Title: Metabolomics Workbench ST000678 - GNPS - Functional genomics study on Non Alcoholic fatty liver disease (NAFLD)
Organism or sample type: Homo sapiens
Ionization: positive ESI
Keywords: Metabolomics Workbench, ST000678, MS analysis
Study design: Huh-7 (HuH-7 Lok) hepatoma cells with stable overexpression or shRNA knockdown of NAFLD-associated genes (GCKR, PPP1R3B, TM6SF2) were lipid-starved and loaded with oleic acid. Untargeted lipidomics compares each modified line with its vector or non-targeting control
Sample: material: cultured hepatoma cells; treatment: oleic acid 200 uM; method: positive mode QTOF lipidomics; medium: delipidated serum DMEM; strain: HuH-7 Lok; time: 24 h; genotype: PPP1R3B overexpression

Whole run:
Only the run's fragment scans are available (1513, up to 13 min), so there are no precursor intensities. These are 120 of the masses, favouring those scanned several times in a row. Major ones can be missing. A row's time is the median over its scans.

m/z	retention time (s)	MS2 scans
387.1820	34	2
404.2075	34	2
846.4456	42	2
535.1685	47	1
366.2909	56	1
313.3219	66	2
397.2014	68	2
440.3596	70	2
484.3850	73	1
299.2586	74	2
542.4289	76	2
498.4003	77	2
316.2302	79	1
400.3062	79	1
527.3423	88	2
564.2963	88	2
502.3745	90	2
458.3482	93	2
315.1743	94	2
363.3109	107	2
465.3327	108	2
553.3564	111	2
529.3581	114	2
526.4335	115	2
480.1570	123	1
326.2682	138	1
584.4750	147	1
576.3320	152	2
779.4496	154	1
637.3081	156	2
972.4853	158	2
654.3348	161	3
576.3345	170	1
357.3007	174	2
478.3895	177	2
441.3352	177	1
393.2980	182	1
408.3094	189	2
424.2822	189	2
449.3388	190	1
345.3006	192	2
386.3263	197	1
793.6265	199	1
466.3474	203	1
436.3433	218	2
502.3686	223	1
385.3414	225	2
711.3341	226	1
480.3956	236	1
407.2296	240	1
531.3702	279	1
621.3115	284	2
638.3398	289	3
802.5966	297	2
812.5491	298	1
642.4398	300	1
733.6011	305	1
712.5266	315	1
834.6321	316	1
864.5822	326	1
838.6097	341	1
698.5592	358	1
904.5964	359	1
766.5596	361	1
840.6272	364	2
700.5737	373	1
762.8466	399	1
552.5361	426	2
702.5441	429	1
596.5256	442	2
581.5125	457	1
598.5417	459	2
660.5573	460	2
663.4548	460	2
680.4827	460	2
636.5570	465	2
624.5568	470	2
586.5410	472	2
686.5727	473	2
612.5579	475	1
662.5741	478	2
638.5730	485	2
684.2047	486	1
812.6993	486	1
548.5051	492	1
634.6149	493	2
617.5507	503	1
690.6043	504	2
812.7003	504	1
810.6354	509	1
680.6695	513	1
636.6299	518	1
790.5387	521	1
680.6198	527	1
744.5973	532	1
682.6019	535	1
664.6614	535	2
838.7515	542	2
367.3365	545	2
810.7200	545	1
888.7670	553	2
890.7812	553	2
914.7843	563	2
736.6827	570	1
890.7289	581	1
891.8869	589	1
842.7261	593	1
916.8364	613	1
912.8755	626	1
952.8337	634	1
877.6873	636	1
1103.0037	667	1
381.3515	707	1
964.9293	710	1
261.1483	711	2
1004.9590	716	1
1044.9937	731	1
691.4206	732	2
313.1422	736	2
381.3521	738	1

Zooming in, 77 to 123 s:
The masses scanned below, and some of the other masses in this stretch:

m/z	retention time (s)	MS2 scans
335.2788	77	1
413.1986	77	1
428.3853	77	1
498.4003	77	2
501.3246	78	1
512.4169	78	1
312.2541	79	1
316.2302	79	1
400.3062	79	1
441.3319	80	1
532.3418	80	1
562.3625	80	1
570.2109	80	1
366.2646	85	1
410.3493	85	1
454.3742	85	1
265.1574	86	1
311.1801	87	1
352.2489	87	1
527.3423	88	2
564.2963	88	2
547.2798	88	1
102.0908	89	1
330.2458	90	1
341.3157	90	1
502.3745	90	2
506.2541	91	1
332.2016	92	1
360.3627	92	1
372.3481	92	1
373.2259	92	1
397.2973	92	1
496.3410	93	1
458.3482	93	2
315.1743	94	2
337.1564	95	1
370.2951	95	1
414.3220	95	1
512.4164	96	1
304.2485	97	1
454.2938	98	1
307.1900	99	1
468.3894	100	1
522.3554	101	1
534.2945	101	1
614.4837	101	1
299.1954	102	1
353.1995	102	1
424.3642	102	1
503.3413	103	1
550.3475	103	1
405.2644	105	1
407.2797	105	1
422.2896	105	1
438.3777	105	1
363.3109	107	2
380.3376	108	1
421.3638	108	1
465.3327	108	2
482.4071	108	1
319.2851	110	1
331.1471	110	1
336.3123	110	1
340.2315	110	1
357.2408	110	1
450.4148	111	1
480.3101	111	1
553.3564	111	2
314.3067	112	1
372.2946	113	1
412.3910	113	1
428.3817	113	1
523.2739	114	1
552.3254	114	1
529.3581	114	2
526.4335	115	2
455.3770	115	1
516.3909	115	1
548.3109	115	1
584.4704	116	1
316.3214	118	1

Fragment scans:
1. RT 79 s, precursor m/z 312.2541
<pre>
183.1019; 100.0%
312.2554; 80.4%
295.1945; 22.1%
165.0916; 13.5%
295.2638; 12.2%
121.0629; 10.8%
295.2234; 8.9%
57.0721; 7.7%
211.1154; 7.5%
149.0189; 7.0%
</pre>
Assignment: The ion is C18H34NO3+. Estimated probability 0.99.
Peaks: 165.0916 C10H13O2+; 183.1019 C10H15O3+; 312.2554 precursor

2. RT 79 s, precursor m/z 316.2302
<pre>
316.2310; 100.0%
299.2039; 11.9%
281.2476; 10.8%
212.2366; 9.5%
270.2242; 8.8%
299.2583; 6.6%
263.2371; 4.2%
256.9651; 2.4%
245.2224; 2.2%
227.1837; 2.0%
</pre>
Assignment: [M+H]+ of C17H33NO2S; a weak lead is 2-tridecyl-1,3-thiazolidine-4-carboxylic acid, CCCCCCCCCCCCCC1NC(C(=O)O)CS1 or something close to it. Estimated probability 0.58.
Peaks: 212.2366 C14H30N+; 227.1837 C14H27S+ (loss of C3H7NO2); 270.2242 C16H32NS+ (loss of CH2O2); 299.2039 C17H31O2S+ (loss of NH3); 316.2310 precursor

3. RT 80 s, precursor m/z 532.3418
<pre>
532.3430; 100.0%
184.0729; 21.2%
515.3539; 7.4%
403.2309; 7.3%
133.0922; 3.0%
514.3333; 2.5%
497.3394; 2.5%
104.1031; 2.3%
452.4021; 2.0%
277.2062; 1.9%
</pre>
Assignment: Ion C27H51NO7P+, likely [M+H]+ of C27H50NO7P; structure open.

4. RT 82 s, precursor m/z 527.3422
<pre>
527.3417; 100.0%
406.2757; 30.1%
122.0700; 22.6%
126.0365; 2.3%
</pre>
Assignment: Ion C30H47N4O2S+, likely [M]+ of C30H47N4O2S; structure open. Estimated probability 0.94. Likely class: Diazines.
Ranked candidates for C30H47N4O2S [M]+: CCCCCC=CCC=CCCCCCCCC(=O)OCCc1sc[n+](Cc2cnc(C)nc2N)c1C (in silico) 0.13; CCCCCC=CCC=CCCCCCCCC(=O)Nc1nc(C)ncc1C[n+]1csc(CCO)c1C (in silico) 0.06; not listed 0.81
Peaks: 126.0365 C6H8NS+; 527.3417 precursor

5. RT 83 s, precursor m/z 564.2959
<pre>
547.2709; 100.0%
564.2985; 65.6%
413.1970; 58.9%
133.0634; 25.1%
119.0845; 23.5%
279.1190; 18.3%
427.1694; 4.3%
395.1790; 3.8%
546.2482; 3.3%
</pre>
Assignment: No confident formula. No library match.

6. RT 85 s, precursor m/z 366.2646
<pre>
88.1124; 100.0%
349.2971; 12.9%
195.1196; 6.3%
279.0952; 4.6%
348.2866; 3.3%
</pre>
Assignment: Low-mass fragments fit 88.1124 C5H14N+. Ranked ion formulas (unconfirmed): C21H36NO4+, score 0.71. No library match.

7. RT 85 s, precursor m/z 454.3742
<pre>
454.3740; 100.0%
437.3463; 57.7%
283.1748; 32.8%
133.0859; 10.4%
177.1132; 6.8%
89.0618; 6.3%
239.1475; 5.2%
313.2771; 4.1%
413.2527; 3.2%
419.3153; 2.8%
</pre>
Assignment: Ion C23H52NO7+, likely [M+NH4]+ of C23H48O7; structure open. Estimated probability 0.85. Likely class: Organooxygen compounds. A better scan would help confirm this.
Ranked candidates for C23H48O7 [M+NH4]+: CCCCCCCCCCCOCCOCCOCCOCCOCCOCCO 0.36; not listed 0.64
Peaks: 133.0859 C6H13O3+; 283.1748 C12H27O7+; 437.3463 C23H49O7+ (loss of NH3); 454.3740 precursor

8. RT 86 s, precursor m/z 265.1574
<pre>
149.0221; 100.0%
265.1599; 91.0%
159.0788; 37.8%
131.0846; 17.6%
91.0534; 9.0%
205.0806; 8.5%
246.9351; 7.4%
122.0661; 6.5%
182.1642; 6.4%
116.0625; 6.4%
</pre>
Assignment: Low-mass fragments fit 91.0534 C7H7+. No confident formula. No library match.

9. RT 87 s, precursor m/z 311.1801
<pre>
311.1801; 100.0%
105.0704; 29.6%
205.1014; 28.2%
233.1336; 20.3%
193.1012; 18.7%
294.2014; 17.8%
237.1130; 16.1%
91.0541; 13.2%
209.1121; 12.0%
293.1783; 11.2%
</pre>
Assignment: Best ion formula, uncertain: C24H23+.

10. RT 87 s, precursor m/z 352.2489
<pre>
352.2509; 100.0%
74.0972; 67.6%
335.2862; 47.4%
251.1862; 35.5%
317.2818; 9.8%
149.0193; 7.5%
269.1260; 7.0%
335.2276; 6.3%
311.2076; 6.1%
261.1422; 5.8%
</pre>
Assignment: Low-mass fragments fit 74.0972 C4H12N+. No confident formula. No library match.

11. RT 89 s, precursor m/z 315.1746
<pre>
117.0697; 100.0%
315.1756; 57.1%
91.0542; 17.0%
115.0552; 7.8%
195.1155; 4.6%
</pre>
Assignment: Best ion formula, uncertain: C23H23O+. Estimated probability 0.78.
Peaks: 91.0542 C7H7+; 115.0552 C9H7+; 117.0697 C9H9+; 315.1756 precursor

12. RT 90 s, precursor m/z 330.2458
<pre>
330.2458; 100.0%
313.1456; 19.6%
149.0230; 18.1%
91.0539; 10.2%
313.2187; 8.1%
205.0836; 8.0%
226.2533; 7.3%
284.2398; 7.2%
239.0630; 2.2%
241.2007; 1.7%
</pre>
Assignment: Ion C18H36NO2S+, likely [M+H]+ of C18H35NO2S; structure open.

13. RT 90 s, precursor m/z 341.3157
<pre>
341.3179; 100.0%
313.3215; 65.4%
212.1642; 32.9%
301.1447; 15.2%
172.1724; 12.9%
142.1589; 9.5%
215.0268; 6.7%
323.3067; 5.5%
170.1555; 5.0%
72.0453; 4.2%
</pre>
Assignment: Ranked ion formulas (unconfirmed): C20H41N2O2+, score 0.58. Top candidate: [M+H]+ of C20H40N2O2. If C20H41N2O2+: assigned ions: 323.3067 C20H39N2O+, 313.3215 C19H41N2O+, 212.1642 C12H22NO2+, 142.1589 C9H20N+, 72.0453 C3H6NO+. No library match.

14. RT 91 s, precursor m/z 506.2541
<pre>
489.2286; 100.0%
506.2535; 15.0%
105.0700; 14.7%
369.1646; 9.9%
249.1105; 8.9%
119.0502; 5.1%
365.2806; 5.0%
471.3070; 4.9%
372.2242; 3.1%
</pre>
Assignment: Ranked ion formulas (unconfirmed): C22H40N3O8S+, score 0.61. If C22H40N3O8S+: fragment formulas: 489.2286 C22H37N2O8S+, 369.1646 C17H25N2O7+, 365.2806 C21H37N2O3+, 105.0700 C8H9+. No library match.

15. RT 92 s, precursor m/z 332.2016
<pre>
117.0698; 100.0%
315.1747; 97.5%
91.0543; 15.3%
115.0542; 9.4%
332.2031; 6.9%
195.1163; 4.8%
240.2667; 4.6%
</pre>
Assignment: Best ion formula, uncertain: C23H26NO+. Estimated probability 0.88.
Peaks: 91.0543 C7H7+; 115.0542 C9H7+; 117.0698 C9H9+; 195.1163 C15H15+; 315.1747 C23H23O+ (loss of NH3); 332.2031 precursor

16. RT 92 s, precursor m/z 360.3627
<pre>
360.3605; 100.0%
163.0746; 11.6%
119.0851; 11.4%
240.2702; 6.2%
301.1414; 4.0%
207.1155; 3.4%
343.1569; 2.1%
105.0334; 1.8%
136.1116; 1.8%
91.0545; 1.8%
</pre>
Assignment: Best ion formula, uncertain: C25H46N+.

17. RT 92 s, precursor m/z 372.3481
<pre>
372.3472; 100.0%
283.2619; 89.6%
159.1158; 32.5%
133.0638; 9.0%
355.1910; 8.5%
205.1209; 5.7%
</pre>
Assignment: Likely 2-hexadecanoyloxyethyl-(2-hydroxyethyl)-dimethylazanium, CCCCCCCCCCCCCCCC(=O)OCC[N+](C)(C)CCO or a close isomer (C22H46NO3, [M]+). Estimated probability 0.71.
Peaks: 283.2619 C18H35O2+ (loss of C4H11NO); 372.3472 precursor

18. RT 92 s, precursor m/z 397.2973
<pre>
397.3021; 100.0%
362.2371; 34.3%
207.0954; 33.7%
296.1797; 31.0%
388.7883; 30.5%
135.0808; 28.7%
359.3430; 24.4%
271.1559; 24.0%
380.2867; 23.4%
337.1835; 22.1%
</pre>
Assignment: Low-mass fragments fit 135.0808 C9H11O+. No confident formula. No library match.

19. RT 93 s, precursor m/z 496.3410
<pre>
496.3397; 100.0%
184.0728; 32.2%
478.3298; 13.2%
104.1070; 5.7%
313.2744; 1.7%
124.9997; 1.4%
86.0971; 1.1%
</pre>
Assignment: Level 3: LPC 16:0 | C24H50NO7P | [M+H]+.
Peaks: 104.1070 C5H14NO+; 124.9997 C2H6O4P+; 184.0728 C5H15NO4P+; 313.2744 C19H37O3+; 478.3298 C24H49NO6P+ (loss of H2O); 496.3397 precursor

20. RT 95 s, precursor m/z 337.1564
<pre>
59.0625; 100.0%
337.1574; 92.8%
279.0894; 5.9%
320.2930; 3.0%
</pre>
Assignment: Best ion formula, uncertain: C23H22NaO+. Another ion of the same compound would help confirm this.

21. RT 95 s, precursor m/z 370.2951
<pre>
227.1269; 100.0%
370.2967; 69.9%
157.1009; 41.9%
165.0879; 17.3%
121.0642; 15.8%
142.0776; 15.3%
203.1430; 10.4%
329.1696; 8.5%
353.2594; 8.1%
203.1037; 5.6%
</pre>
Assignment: Ion C21H40NO4+, likely [M+NH4]+ of C21H36O4; structure open. Estimated probability 0.97.
Ranked candidates for C21H36O4 [M+NH4]+: CCCCCCC(C)(C)c1ccc(OCCOCCOCCO)cc1 0.38; not listed 0.62
Peaks: 121.0642 C8H9O+; 142.0776 C11H10+•; 157.1009 C12H13+; 203.1430 C14H19O+; 227.1269 C12H19O4+; 370.2967 precursor

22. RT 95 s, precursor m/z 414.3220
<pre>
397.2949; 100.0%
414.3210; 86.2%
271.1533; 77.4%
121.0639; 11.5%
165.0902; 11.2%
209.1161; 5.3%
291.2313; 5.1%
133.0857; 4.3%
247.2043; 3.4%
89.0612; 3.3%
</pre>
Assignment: The ion is C23H44NO5+. Estimated probability 1.00.
Peaks: 121.0639 C8H9O+; 165.0902 C10H13O2+; 209.1161 C12H17O3+; 271.1533 C14H23O5+; 397.2949 C23H41O5+ (loss of NH3); 414.3210 precursor

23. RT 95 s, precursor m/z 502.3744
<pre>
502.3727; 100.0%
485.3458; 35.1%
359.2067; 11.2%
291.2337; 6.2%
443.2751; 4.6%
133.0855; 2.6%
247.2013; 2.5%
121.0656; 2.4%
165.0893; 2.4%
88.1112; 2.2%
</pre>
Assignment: Ion C27H52NO7+, likely [M+NH4]+ of C27H48O7; structure open. Estimated probability 0.88. Likely class: Benzene and substituted derivatives.
Ranked candidates for C27H48O7 [M+NH4]+: CCCCCCC(C)(C)c1ccc(OCCOCCOCCOCCOCCOCCO)cc1 0.13; CCCCCCCCCc1ccc(OCCOCCOCCOCCOCCOCCO)cc1 0.12; not listed 0.75
Peaks: 121.0656 C8H9O+; 359.2067 C18H31O7+; 485.3458 C27H49O7+ (loss of NH3); 502.3727 precursor

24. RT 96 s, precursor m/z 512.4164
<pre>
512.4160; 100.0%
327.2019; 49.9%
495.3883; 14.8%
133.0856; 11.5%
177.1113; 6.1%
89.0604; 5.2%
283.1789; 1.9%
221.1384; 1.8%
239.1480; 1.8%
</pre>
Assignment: Ion C26H58NO8+, likely [M+NH4]+ of C26H54O8; structure open. Estimated probability 0.97. Likely class: Organooxygen compounds.
Ranked candidates for C26H54O8 [M+NH4]+: Dodecylheptaglycol, CCCCCCCCCCCCOCCOCCOCCOCCOCCOCCOCCO 0.18; CCCCCCCCCCC(C)OCCOCCOCCOCCOCCOCCOCCO (in silico) 0.07; CCCCCCCC(CCCC)OCCOCCOCCOCCOCCOCCOCCO 0.06; not listed 0.69
Peaks: 89.0604 C4H9O2+; 133.0856 C6H13O3+; 177.1113 C8H17O4+; 327.2019 C14H31O8+; 495.3883 C26H55O8+ (loss of NH3); 512.4160 precursor

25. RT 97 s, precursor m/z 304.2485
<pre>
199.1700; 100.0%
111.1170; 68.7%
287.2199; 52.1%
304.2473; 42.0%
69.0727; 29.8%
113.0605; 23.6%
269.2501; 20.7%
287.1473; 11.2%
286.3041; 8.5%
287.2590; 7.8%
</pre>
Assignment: Low-mass fragments fit 111.1170 C8H15+. No confident formula. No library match.

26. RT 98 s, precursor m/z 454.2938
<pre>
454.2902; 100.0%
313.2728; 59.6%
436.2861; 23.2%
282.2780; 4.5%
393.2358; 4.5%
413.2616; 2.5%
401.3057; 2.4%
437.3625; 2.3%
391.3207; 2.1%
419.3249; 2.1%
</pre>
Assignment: LPE 16:0, C21H44NO7P, [M+H]+; lysophosphatidylethanolamine by its class-specific fragments.
Peaks: 282.2780 C18H36NO+; 313.2728 C19H37O3+; 454.2902 precursor

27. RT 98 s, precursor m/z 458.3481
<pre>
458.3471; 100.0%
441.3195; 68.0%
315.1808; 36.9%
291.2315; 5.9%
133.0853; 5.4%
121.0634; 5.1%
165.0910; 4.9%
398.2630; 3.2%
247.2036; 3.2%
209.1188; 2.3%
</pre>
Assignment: Ion C25H48NO6+, likely [M+NH4]+ of C25H44O6; structure open. Estimated probability 0.98. Likely class: Benzene and substituted derivatives.
Ranked candidates for C25H44O6 [M+NH4]+: CCCCCCC(C)(C)c1ccc(OCCOCCOCCOCCOCCO)cc1 0.50; CCCCCCCCCc1ccc(OCCOCCOCCOCCOCCO)cc1 0.06; CCC(C)CCC(CC)c1ccc(OCCOCCOCCOCCOCCO)cc1 0.04; CCCCCC(C)(CC)c1ccc(OCCOCCOCCOCCOCCO)cc1 0.04; not listed 0.36
Peaks: 165.0910 C10H13O2+; 315.1808 C16H27O6+; 441.3195 C25H45O6+ (loss of NH3); 458.3471 precursor

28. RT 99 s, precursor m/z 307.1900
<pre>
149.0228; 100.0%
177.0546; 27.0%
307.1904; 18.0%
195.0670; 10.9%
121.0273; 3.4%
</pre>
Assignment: [M+H]+ of C18H26O4; a weak lead is 2-O-(3-methylbutyl) 1-O-pentyl benzene-1,2-dicarboxylate, CCCCCOC(=O)c1ccccc1C(=O)OCCC(C)C or something close to it. Estimated probability 0.51. Likely class: Benzene and substituted derivatives.
Peaks: 149.0228 C8H5O3+; 177.0546 C10H9O3+; 307.1904 precursor

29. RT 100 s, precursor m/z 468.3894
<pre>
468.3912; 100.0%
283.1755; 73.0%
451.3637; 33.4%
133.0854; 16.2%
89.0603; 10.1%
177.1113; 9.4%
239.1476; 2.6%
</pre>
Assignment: Ion C24H54NO7+, likely [M+NH4]+ of C24H50O7; structure open. Estimated probability 0.98. Likely class: Organooxygen compounds.
Ranked candidates for C24H50O7 [M+NH4]+: Hexaethylene glycol monododecyl ether, CCCCCCCCCCCCOCCOCCOCCOCCOCCOCCO 0.45; CCCCCCCCCCC(C)OCCOCCOCCOCCOCCOCCO (in silico) 0.04; CCCCCCCC(CCCC)OCCOCCOCCOCCOCCOCCO 0.03; not listed 0.48
Peaks: 283.1755 C12H27O7+; 451.3637 C24H51O7+ (loss of NH3); 468.3912 precursor

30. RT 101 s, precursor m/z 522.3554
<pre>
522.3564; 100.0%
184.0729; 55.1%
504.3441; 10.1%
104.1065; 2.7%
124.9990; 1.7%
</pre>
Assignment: LPC 18:1, C26H52NO7P, [M+H]+; lysophosphatidylcholine by its class-specific fragments.
Peaks: 104.1065 C5H14NO+; 184.0729 C5H15NO4P+; 504.3441 C26H51NO6P+ (loss of H2O); 522.3564 precursor

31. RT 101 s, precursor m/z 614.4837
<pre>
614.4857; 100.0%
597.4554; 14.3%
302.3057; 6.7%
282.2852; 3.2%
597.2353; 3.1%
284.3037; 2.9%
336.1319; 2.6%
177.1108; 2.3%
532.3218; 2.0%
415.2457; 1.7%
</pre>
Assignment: Mass differences fit NH3 to 597.4554. No confident formula. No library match.

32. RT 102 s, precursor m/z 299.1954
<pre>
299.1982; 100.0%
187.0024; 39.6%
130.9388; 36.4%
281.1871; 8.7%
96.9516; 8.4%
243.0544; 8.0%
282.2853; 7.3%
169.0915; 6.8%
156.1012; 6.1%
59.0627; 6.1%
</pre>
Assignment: No confident formula. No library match.

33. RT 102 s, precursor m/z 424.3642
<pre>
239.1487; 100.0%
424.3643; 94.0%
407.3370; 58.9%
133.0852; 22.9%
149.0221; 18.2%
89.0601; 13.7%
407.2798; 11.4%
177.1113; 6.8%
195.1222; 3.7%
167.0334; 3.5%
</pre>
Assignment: Likely Laureth-5, CCCCCCCCCCCCOCCOCCOCCOCCOCCO or a close isomer (C22H46O6, [M+NH4]+). Estimated probability 0.77. Likely class: Organooxygen compounds.
Peaks: 239.1487 C10H23O6+; 407.3370 C22H47O6+ (loss of NH3); 424.3643 precursor

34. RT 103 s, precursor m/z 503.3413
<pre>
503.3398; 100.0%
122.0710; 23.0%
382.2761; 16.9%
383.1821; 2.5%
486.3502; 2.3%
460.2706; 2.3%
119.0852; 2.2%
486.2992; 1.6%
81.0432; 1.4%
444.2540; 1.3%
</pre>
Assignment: Best ion formula, uncertain: C28H47N4O2S+. A better scan would help confirm this. Estimated probability 0.58.
Ranked candidates for C28H47N4O2S [M]+: CCCCCCCCCCCCCCCC(=O)OCCc1sc[n+](Cc2cnc(C)nc2N)c1C (in silico) 0.09; CCCCCCCCCCCCCCCC(=O)Nc1nc(C)ncc1C[n+]1csc(CCO)c1C (in silico) 0.03; not listed 0.88
Peaks: 119.0852 C9H11+; 122.0710 C6H8N3+; 503.3398 precursor

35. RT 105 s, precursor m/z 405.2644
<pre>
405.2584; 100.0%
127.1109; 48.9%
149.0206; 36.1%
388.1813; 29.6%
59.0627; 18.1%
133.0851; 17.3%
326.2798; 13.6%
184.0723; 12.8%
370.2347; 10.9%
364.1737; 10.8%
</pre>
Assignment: No confident formula. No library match.

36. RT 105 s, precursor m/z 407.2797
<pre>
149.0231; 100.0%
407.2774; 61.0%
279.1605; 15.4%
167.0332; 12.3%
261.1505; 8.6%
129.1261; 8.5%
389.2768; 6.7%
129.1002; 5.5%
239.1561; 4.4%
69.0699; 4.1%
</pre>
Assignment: Ion C24H39O5+, likely [M+H]+ of C24H38O5; structure open. Estimated probability 0.95. Likely class: Benzene and substituted derivatives.
Ranked candidates for C24H38O5 [M+H]+: CCCCC(CC)COC(=O)c1ccccc1C(=O)OCC(CC)CC(O)CC 0.05; CCCCCCCCOC(=O)c1ccccc1C(=O)OCCCCCCCCO (in silico) 0.05; not listed 0.90
Peaks: 69.0699 C5H9+; 149.0231 C8H5O3+; 167.0332 C8H7O4+; 279.1605 C16H23O4+; 407.2774 precursor

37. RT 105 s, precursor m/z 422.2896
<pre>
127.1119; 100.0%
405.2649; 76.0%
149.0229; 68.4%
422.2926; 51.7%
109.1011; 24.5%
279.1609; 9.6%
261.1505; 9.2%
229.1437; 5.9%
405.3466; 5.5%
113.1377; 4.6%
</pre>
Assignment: Ion C24H40NO5+, likely [M+NH4]+ of C24H36O5; structure open. Estimated probability 0.85. Likely class: Benzene and substituted derivatives.
Peaks: 109.1011 C8H13+; 127.1119 C8H15O+; 149.0229 C8H5O3+; 229.1437 C12H21O4+; 405.2649 C24H37O5+ (loss of NH3); 422.2926 precursor

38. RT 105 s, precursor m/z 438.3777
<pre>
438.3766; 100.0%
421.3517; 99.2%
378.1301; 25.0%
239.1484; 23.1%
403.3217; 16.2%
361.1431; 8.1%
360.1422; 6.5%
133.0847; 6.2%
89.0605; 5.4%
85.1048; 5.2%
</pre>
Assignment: Mass differences fit NH3 to 421.3517. Low-mass fragments fit 89.0605 C4H9O2+. No confident formula. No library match.

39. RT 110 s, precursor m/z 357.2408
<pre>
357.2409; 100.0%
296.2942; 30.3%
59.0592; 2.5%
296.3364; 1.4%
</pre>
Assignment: Best ion formula, uncertain: C18H38KO4+. Another ion of the same compound would help confirm this.

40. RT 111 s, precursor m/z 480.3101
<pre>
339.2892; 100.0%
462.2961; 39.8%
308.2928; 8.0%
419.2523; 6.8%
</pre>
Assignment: [M+H]+ of LPE 18:1, C23H46NO7P (rule-based lipid annotation).
Peaks: 339.2892 C21H39O3+; 462.2961 C23H45NO6P+ (loss of H2O)

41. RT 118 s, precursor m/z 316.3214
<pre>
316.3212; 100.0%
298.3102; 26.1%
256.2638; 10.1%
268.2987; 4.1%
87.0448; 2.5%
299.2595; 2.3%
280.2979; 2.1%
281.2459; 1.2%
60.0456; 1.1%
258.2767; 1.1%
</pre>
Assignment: Ion C19H42NO2+, likely [M+H]+ of C19H41NO2; structure open. Estimated probability 0.98.
Peaks: 87.0448 C4H7O2+; 256.2638 C16H34NO+ (loss of C3H8O); 268.2987 C18H38N+ (loss of CH4O2); 298.3102 C19H40NO+ (loss of H2O); 316.3212 precursor

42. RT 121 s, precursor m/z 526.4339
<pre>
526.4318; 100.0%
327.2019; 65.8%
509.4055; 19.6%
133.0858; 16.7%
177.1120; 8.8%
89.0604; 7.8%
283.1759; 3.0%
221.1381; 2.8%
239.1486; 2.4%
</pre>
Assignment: Ion C27H60NO8+, likely [M+NH4]+ of C27H56O8; structure open. Estimated probability 0.92. Likely class: Organooxygen compounds.
Peaks: 283.1759 C12H27O7+; 327.2019 C14H31O8+; 509.4055 C27H57O8+ (loss of NH3); 526.4318 precursor

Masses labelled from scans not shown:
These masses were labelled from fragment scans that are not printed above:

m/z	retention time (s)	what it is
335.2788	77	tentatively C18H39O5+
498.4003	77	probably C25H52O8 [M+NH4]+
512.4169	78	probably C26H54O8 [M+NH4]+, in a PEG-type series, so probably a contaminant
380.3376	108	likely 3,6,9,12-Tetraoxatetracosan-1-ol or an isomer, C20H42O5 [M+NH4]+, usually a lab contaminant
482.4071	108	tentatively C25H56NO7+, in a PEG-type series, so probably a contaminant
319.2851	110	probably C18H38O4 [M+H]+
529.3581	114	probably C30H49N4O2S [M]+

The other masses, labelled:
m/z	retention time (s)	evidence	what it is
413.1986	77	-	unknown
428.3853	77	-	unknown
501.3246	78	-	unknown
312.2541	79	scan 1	C18H34NO3+, in a PEG-type series, so probably a contaminant
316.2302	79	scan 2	tentatively 2-tridecyl-1,3-thiazolidine-4-carboxylic acid or an isomer, C17H33NO2S [M+H]+
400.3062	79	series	probably an ethoxylated polymer, in a series with steps of C2H4O
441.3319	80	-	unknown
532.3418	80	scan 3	probably C27H50NO7P [M+H]+
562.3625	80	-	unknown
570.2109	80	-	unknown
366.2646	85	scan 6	unknown
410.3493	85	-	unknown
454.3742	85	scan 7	probably C23H48O7 [M+NH4]+
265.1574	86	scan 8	unknown
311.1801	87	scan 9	tentatively C24H23+
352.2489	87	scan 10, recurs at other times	unknown (perhaps background, or a peak's tail)
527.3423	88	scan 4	probably C30H47N4O2S [M]+
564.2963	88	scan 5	unknown
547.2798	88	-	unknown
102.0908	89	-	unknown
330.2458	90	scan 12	probably C18H35NO2S [M+H]+
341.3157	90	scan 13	unknown
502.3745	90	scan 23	probably C27H48O7 [M+NH4]+
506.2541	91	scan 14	unknown
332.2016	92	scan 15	tentatively C23H26NO+
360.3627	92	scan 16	tentatively C25H46N+
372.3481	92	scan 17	likely 2-hexadecanoyloxyethyl-(2-hydroxyethyl)-dimethylazanium or an isomer, C22H46NO3 [M]+
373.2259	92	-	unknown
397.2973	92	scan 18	unknown
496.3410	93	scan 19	LPC 16:0, C24H50NO7P [M+H]+
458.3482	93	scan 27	probably C25H44O6 [M+NH4]+
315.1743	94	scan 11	tentatively C23H23O+
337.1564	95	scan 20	tentatively C23H22NaO+
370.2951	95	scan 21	probably C21H36O4 [M+NH4]+
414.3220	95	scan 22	C23H44NO5+
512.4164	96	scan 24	probably C26H54O8 [M+NH4]+, in a PEG-type series, so probably a contaminant
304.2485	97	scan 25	unknown
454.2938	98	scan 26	LPE 16:0, C21H44NO7P [M+H]+
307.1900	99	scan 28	tentatively 2-O-(3-methylbutyl) 1-O-pentyl benzene-1,2-dicarboxylate or an isomer, C18H26O4 [M+H]+, usually a lab contaminant
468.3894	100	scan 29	probably C24H50O7 [M+NH4]+, in a PEG-type series, so probably a contaminant
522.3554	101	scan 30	LPC 18:1, C26H52NO7P [M+H]+
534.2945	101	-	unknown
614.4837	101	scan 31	unknown
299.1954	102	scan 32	unknown
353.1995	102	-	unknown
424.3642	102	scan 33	likely Laureth-5 or an isomer, C22H46O6 [M+NH4]+, usually a lab contaminant
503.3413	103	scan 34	tentatively C28H47N4O2S+
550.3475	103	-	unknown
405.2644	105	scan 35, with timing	probably [M+H]+ of the molecule that gives 422.2896 (C24H36O5)
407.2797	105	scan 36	probably C24H38O5 [M+H]+
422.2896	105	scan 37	probably C24H36O5 [M+NH4]+
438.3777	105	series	probably an ethoxylated polymer, in a series with steps of C2H4O
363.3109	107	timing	probably [M+H]+ of the molecule that gives 380.3376 (likely 3,6,9,12-Tetraoxatetracosan-1-ol or an isomer), usually a lab contaminant
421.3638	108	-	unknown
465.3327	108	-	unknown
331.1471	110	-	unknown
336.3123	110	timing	probably [M+NH4]+ of the molecule that gives 319.2851 (C18H38O4)
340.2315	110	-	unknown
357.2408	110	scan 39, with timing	probably [M+K]+ of the molecule that gives 319.2851 (C18H38O4)
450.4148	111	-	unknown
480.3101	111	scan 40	LPE 18:1, C23H46NO7P [M+H]+
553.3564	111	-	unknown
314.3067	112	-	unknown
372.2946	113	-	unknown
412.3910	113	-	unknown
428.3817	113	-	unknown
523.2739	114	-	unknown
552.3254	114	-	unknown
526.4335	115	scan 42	probably C27H56O8 [M+NH4]+, in a PEG-type series, so probably a contaminant
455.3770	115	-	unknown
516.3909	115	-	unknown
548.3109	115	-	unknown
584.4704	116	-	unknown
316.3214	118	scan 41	probably C19H41NO2 [M+H]+

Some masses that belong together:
- At 105 s, 2 masses probably come from one molecule, C24H36O5: 422.2896 [M+NH4]+ and 405.2644 [M+H]+.
- At 108 s, 2 masses probably come from one molecule, likely 3,6,9,12-Tetraoxatetracosan-1-ol or an isomer (C20H42O5), usually a lab contaminant: 380.3376 [M+NH4]+ and 363.3109 [M+H]+.
- At 110 s, 3 masses probably come from one molecule, C18H38O4: 319.2851 [M+H]+, 336.3123 [M+NH4]+ and 357.2408 [M+K]+.